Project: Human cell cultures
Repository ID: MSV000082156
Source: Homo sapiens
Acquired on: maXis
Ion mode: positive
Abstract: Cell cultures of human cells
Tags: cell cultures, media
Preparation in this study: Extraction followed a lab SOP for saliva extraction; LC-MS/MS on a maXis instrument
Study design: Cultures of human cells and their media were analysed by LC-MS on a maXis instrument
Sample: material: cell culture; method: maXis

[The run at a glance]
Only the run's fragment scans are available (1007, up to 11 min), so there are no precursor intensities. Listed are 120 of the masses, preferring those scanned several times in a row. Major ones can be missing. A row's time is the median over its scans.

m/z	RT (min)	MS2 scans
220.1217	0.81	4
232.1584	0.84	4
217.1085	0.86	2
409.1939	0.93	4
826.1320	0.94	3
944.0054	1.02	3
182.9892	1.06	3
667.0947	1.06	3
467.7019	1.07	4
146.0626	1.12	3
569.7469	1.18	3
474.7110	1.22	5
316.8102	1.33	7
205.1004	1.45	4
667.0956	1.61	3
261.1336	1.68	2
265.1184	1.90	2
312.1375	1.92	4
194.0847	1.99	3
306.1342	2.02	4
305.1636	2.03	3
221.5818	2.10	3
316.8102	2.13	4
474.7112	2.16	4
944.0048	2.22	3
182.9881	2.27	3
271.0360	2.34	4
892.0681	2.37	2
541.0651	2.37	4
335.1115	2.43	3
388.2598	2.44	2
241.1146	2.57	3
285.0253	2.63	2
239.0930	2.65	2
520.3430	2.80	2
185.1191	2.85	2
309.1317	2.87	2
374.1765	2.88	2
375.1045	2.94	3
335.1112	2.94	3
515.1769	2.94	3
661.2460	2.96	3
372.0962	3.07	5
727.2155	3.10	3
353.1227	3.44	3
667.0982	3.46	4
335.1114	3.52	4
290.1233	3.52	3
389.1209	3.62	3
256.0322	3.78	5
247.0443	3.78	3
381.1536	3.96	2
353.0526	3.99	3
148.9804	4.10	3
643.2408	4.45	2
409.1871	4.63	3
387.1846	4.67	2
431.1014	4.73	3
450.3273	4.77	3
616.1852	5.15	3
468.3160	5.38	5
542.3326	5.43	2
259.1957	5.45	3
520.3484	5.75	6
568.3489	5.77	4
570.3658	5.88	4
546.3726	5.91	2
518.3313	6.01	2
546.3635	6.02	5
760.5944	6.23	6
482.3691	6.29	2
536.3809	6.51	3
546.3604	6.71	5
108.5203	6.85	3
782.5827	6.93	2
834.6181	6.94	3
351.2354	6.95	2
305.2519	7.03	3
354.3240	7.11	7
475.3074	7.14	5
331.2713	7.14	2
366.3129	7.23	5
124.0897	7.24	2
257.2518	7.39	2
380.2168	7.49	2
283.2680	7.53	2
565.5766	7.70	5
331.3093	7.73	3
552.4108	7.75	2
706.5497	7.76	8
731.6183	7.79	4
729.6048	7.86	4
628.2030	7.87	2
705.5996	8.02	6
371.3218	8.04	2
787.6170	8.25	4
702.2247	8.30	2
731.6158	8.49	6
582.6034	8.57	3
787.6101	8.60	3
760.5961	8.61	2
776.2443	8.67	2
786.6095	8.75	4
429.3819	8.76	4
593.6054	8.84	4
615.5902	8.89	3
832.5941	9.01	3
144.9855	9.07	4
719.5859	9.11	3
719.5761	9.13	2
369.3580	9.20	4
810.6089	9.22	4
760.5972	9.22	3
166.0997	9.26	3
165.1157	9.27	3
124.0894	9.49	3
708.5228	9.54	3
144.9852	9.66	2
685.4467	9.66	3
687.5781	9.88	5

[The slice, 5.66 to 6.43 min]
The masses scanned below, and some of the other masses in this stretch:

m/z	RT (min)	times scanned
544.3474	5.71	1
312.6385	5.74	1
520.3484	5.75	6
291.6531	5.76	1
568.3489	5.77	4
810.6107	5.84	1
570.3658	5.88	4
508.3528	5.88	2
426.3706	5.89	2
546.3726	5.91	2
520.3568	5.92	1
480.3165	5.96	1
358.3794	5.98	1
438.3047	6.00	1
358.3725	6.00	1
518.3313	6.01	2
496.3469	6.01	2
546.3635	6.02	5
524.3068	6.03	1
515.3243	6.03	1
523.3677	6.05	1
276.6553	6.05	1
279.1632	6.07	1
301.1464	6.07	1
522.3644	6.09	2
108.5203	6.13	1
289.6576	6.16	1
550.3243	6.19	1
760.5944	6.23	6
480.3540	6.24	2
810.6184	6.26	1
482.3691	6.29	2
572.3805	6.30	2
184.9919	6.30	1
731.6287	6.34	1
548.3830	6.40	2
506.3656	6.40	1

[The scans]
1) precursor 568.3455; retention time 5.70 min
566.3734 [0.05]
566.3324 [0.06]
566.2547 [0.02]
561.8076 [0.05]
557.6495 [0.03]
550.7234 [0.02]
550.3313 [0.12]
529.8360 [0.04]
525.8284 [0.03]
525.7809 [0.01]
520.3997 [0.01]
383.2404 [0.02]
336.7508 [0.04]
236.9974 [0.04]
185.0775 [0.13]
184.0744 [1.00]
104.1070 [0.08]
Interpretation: lysophosphatidylcholine; LPC 22:6; C30H50NO7P; [M+H]+.
Peak assignments:
104.1070 C5H14NO+
550.3313 C30H49NO6P+ (H2O lost)

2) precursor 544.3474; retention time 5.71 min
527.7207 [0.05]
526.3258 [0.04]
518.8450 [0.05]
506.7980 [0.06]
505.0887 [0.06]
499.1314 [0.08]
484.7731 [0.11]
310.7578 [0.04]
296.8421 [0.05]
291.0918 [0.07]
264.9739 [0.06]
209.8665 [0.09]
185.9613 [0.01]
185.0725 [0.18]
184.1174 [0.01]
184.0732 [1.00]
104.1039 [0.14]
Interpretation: Probably LPC 20:4, C28H50NO7P, as [M+H]+. This scan alone may not settle the call.
Peak assignments:
184.0732 C5H15NO4P+
526.3258 C28H49NO6P+ (H2O lost)

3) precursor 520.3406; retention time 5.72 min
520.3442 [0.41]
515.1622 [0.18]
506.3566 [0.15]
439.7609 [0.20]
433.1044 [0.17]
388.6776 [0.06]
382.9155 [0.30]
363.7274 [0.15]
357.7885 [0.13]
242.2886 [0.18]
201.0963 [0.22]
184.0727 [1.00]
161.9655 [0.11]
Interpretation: Ion formula C26H51NO7P+; adduct and structure open. This scan alone may not settle the call. Some main peaks are unassigned, so the spectrum may be mixed.

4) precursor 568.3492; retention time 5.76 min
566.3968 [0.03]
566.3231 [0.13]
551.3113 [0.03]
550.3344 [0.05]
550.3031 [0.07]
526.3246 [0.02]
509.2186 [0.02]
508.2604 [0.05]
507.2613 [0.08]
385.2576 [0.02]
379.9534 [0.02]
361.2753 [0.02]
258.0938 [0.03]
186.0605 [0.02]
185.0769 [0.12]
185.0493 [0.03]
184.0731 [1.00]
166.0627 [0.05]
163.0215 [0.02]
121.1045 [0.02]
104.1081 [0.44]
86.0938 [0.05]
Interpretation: Probably LPC 22:6, C30H50NO7P, as [M+H]+.
Peak assignments:
104.1081 C5H14NO+
166.0627 C5H13NO3P+
184.0731 C5H15NO4P+
550.3344 C30H49NO6P+ (H2O lost)

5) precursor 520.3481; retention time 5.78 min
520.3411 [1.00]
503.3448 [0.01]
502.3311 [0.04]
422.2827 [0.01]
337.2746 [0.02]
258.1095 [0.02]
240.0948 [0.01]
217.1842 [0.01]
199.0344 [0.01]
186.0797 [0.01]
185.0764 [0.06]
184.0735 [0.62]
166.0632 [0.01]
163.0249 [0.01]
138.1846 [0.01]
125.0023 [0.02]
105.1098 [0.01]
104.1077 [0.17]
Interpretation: C26H51NO7P+; most likely C26H50NO7P as [M+H]+. No structure assigned. Class: Glycerophospholipids.
Peak assignments:
104.1077 C5H14NO+
184.0735 C5H15NO4P+
502.3311 C26H49NO6P+ (H2O lost)
520.3411 C26H51NO7P+ (precursor)

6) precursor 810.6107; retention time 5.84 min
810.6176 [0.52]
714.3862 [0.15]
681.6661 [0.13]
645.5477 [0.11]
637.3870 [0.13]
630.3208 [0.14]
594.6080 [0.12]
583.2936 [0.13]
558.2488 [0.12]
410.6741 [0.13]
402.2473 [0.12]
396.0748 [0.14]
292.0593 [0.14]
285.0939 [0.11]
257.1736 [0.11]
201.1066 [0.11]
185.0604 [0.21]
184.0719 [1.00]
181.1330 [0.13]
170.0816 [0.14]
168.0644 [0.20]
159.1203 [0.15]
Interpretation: PC 38:4, C46H84NO8P, [M+H]+; phosphatidylcholine by its class-specific fragments. Only the total of carbons and double bonds is known.
Peak assignments:
170.0816 C8H12NO3+
185.0604 C12H9O2+
257.1736 C14H25O4+
285.0939 C20H13O2+

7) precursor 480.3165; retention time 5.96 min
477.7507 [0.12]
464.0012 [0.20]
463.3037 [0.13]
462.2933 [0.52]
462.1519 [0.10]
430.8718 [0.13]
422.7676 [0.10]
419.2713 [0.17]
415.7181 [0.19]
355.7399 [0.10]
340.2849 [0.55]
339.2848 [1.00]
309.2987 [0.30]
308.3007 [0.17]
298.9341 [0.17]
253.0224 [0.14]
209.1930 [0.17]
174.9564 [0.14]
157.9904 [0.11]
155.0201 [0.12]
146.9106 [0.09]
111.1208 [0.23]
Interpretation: Best ion formula, uncertain: C23H47NO7P+. This scan alone may not settle the call.

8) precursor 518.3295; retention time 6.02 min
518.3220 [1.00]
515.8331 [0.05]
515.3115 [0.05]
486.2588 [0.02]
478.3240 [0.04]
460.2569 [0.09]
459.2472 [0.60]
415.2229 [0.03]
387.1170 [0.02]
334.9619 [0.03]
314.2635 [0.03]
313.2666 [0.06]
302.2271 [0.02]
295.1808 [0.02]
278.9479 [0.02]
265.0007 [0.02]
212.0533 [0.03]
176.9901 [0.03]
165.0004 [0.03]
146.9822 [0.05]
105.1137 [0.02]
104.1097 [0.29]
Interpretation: A weak lead: LPC 16:0, C24H50NO7P, [M+Na]+.
Peak assignments:
146.9822 C2H5NaO4P+
415.2229 C19H37NaO6P+ (C5H13NO lost)
459.2472 C21H41NaO7P+ (C3H9N lost)
518.3220 C24H50NNaO7P+ (precursor)

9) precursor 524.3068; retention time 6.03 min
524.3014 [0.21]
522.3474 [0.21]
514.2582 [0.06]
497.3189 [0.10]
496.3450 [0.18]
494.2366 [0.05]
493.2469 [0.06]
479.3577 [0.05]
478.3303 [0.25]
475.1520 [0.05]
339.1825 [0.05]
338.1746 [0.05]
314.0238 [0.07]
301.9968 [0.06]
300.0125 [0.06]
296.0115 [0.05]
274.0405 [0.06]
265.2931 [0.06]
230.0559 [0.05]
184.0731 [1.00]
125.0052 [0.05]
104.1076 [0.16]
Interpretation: C24H47NO9P+; most likely C24H46NO9P as [M+H]+. No structure assigned. Class: Glycerophospholipids. This scan alone may not settle the call.
Peak assignments:
104.1076 C5H14NO+
184.0731 C5H15NO4P+
265.2931 C19H37+
338.1746 C14H29NO6P+ (C10H18O3 lost)
524.3014 C24H47NO9P+ (precursor)

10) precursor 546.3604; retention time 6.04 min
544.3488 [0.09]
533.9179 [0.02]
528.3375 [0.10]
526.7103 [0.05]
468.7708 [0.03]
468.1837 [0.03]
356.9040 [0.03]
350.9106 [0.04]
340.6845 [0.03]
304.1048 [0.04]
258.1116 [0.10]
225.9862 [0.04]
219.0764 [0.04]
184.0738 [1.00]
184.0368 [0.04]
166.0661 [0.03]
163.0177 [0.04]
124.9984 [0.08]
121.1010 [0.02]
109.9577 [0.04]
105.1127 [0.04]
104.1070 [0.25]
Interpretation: [M+H]+ of LPC 20:3, C28H52NO7P (rule-based lipid annotation). Double-bond position and branching are not determined.
Peak assignments:
104.1070 C5H14NO+
184.0738 C5H15NO4P+

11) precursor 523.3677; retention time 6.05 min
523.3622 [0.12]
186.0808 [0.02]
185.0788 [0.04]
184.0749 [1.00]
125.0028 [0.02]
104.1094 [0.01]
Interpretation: Best ion formula, uncertain: C26H53NO7P+. What was isolated is the M+1 isotope of that ion.

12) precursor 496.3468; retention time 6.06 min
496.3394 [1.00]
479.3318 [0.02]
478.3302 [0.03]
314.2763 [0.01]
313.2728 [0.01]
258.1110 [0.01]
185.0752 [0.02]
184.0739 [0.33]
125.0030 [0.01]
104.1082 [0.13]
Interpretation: Elutes with scan 8, and together they fit one molecule, C24H50NO7P, as [M+Na]+ there and [M+H]+ here. The ion is then C24H51NO7P+.
Peak assignments:
104.1082 C5H14NO+
184.0739 C5H15NO4P+
478.3302 C24H49NO6P+ (H2O lost)
496.3394 C24H51NO7P+ (precursor)

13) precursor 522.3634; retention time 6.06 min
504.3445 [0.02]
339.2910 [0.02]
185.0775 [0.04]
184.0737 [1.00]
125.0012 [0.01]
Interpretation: Ion formula C26H53NO7P+; adduct and structure open. Class: Glycerophospholipids.
Peak assignments:
184.0737 C5H15NO4P+

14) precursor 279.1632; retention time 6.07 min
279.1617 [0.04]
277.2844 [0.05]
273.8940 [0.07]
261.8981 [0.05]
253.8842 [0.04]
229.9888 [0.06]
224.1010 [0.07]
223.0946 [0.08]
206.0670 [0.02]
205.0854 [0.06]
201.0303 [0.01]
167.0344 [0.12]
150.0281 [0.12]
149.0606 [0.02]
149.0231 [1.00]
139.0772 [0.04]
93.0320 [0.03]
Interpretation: C16H23O4+; most likely C16H22O4 as [M+H]+. No structure assigned. Class: Benzene and substituted derivatives.
Peak assignments:
139.0772 C8H11O2+ (C8H12O2 lost)
149.0231 C8H5O3+ (C8H18O lost)
167.0344 C8H7O4+ (C8H16 lost)
205.0854 C12H13O3+ (C4H10O lost)
279.1617 C16H23O4+ (precursor)
Chance of each structure for C16H22O4 [M+H]+:
Diisobutyl phthalate, CC(C)COC(=O)c1ccccc1C(=O)OCC(C)C: 7%
Dibutyl terephthalate, CCCCOC(=O)c1ccc(C(=O)OCCCC)cc1: 3%
other: 90%

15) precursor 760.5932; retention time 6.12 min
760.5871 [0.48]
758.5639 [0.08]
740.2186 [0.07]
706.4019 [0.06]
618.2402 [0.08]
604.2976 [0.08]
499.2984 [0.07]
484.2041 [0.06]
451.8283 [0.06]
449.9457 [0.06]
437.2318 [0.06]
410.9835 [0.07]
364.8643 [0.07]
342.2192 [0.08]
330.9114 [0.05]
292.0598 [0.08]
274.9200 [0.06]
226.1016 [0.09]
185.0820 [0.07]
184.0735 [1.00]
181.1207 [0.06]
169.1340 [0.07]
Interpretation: [M+H]+ of PC 34:1, C42H82NO8P (rule-based lipid annotation).
Peak assignments:
184.0735 C5H15NO4P+
185.0820 C9H13O4+
437.2318 C20H38O8P+
760.5871 C42H83NO8P+ (precursor)

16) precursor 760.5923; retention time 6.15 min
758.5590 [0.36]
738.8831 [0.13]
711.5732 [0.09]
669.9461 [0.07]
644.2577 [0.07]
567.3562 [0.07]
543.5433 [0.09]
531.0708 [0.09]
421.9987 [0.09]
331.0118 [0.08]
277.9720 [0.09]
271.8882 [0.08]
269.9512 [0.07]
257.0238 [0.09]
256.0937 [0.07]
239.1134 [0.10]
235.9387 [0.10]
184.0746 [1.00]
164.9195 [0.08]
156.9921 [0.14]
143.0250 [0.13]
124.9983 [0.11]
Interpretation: Lipid: PC 34:1 (C42H82NO8P, [M+H]+).
Peak assignments:
256.0937 C8H19NO6P+
543.5433 C34H71O4+

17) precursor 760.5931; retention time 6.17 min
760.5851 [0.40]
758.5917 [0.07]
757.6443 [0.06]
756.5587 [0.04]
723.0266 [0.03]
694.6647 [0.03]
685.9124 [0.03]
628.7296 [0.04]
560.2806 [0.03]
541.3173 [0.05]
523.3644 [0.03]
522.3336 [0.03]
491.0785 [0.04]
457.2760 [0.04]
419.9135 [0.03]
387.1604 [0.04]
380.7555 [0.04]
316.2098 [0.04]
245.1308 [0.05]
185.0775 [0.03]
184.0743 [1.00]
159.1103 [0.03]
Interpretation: phosphatidylcholine; PC 34:1; C42H82NO8P; [M+H]+.
Peak assignments:
184.0743 C5H15NO4P+
760.5851 C42H83NO8P+ (precursor)

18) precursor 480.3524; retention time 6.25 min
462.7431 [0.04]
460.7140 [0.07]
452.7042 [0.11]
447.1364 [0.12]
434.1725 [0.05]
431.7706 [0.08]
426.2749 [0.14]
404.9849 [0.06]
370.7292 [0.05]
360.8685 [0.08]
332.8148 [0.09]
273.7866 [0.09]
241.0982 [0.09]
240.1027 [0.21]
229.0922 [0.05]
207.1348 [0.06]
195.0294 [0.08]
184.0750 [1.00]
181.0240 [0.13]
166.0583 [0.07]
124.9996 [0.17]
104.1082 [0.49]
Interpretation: C24H51NO6P+; most likely C24H50NO6P as [M+H]+. No structure assigned. Class: Glycerophospholipids.
Peak assignments:
104.1082 C5H14NO+
124.9996 C2H6O4P+
241.0982 C12H18O3P+

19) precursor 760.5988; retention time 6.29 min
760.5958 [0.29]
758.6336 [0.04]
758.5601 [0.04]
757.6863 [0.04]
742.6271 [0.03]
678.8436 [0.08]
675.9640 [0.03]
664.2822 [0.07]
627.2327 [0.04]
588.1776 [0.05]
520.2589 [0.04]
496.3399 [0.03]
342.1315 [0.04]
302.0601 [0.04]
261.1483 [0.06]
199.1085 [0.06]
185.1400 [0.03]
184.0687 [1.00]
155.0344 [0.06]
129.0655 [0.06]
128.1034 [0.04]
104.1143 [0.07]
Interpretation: Best ion formula, uncertain: C42H83NO8P+. This scan alone may not settle the call. Some main peaks are unassigned, so the spectrum may be mixed.

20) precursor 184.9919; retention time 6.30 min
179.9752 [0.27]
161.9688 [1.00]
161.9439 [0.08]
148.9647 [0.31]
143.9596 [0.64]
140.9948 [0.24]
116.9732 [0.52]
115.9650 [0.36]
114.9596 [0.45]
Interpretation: Likely inorganic or metal-containing ion.

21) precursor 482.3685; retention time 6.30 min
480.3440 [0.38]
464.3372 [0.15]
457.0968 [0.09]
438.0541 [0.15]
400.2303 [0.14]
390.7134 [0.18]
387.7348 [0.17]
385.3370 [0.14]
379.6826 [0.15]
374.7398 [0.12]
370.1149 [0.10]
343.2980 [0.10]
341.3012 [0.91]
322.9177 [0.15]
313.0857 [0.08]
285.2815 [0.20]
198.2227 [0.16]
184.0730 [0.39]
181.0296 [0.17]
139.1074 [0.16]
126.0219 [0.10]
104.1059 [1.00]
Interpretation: Probably LPC O-16:0, C24H52NO6P, as [M+H]+. This scan alone may not settle the call.
Peak assignments:
104.1059 C5H14NO+
184.0730 C5H15NO4P+
198.2227 C13H28N+
285.2815 C18H37O2+ (C6H16NO4P lost)

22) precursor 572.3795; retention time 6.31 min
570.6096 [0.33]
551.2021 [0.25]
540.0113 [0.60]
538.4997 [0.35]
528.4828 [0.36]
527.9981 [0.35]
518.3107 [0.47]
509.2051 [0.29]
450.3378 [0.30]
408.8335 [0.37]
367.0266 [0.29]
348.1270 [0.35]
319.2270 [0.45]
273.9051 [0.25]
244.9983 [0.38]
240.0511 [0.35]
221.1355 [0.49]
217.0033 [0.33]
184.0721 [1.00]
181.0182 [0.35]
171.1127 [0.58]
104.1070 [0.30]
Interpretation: Ion formula C30H55NO7P+; adduct and structure open. This scan alone may not settle the call.

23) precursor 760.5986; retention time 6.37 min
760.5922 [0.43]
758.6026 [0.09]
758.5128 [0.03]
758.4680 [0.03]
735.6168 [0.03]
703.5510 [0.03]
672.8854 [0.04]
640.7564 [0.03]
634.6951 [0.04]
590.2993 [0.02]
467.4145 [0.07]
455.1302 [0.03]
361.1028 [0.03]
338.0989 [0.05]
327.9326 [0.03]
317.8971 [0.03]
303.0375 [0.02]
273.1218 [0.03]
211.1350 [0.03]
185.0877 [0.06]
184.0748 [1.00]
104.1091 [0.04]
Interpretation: A weak lead: PC 34:1, C42H82NO8P, [M+H]+. This scan alone may not settle the call.
Peak assignments:
467.4145 C29H55O4+
760.5922 C42H83NO8P+ (precursor)

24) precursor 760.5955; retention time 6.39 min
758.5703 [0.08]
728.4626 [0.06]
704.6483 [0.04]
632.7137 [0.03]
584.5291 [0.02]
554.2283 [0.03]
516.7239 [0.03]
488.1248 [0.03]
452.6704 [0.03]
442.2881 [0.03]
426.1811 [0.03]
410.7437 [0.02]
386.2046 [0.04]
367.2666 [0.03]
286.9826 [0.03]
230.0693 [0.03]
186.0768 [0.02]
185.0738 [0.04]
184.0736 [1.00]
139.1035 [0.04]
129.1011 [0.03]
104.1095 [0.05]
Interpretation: Best ion formula, uncertain: C42H83NO8P+. Class: Glycerophospholipids.
Peak assignments:
184.0736 C5H15NO4P+

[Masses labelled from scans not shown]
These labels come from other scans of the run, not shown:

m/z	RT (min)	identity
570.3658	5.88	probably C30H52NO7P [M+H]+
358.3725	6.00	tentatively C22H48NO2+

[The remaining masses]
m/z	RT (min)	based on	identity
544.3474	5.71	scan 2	likely LPC 20:4, C28H50NO7P [M+H]+
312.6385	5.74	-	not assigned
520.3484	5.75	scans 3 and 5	probably C26H50NO7P [M+H]+
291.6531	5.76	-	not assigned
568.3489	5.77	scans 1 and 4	LPC 22:6, C30H50NO7P [M+H]+
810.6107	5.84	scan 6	PC 38:4, C46H84NO8P [M+H]+
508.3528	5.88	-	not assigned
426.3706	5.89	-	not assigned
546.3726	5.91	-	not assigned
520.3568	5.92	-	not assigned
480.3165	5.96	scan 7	tentatively C23H47NO7P+
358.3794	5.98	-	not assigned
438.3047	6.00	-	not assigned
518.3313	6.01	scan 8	tentatively LPC 16:0, C24H50NO7P [M+Na]+
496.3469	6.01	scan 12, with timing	probably [M+H]+ of the molecule that gives 518.3313 (tentatively LPC 16:0)
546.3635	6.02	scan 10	LPC 20:3, C28H52NO7P [M+H]+
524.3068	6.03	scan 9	probably C24H46NO9P [M+H]+
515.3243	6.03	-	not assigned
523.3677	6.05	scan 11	perhaps an isotope peak of C26H53NO7P+
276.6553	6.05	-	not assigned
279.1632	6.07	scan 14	probably C16H22O4 [M+H]+
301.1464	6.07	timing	probably [M+Na]+ of the molecule that gives 279.1632 (C16H22O4)
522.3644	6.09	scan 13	C26H53NO7P+
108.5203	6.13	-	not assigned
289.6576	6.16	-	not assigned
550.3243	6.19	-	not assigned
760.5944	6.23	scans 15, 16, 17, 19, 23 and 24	PC 34:1, C42H82NO8P [M+H]+
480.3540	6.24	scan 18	probably C24H50NO6P [M+H]+
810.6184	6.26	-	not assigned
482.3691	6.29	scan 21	likely LPC O-16:0, C24H52NO6P [M+H]+
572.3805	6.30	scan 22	probably C30H55NO7P+
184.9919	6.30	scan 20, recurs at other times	probably an inorganic or metal-containing ion (perhaps background, or a peak's tail)
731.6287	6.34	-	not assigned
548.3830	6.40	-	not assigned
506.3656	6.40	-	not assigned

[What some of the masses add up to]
- At 6.01 min, 2 masses probably come from one molecule, tentatively LPC 16:0 (C24H50NO7P): 518.3313 [M+Na]+ and 496.3469 [M+H]+.
- At 6.07 min, 2 masses probably come from one molecule, C16H22O4: 279.1632 [M+H]+ and 301.1464 [M+Na]+.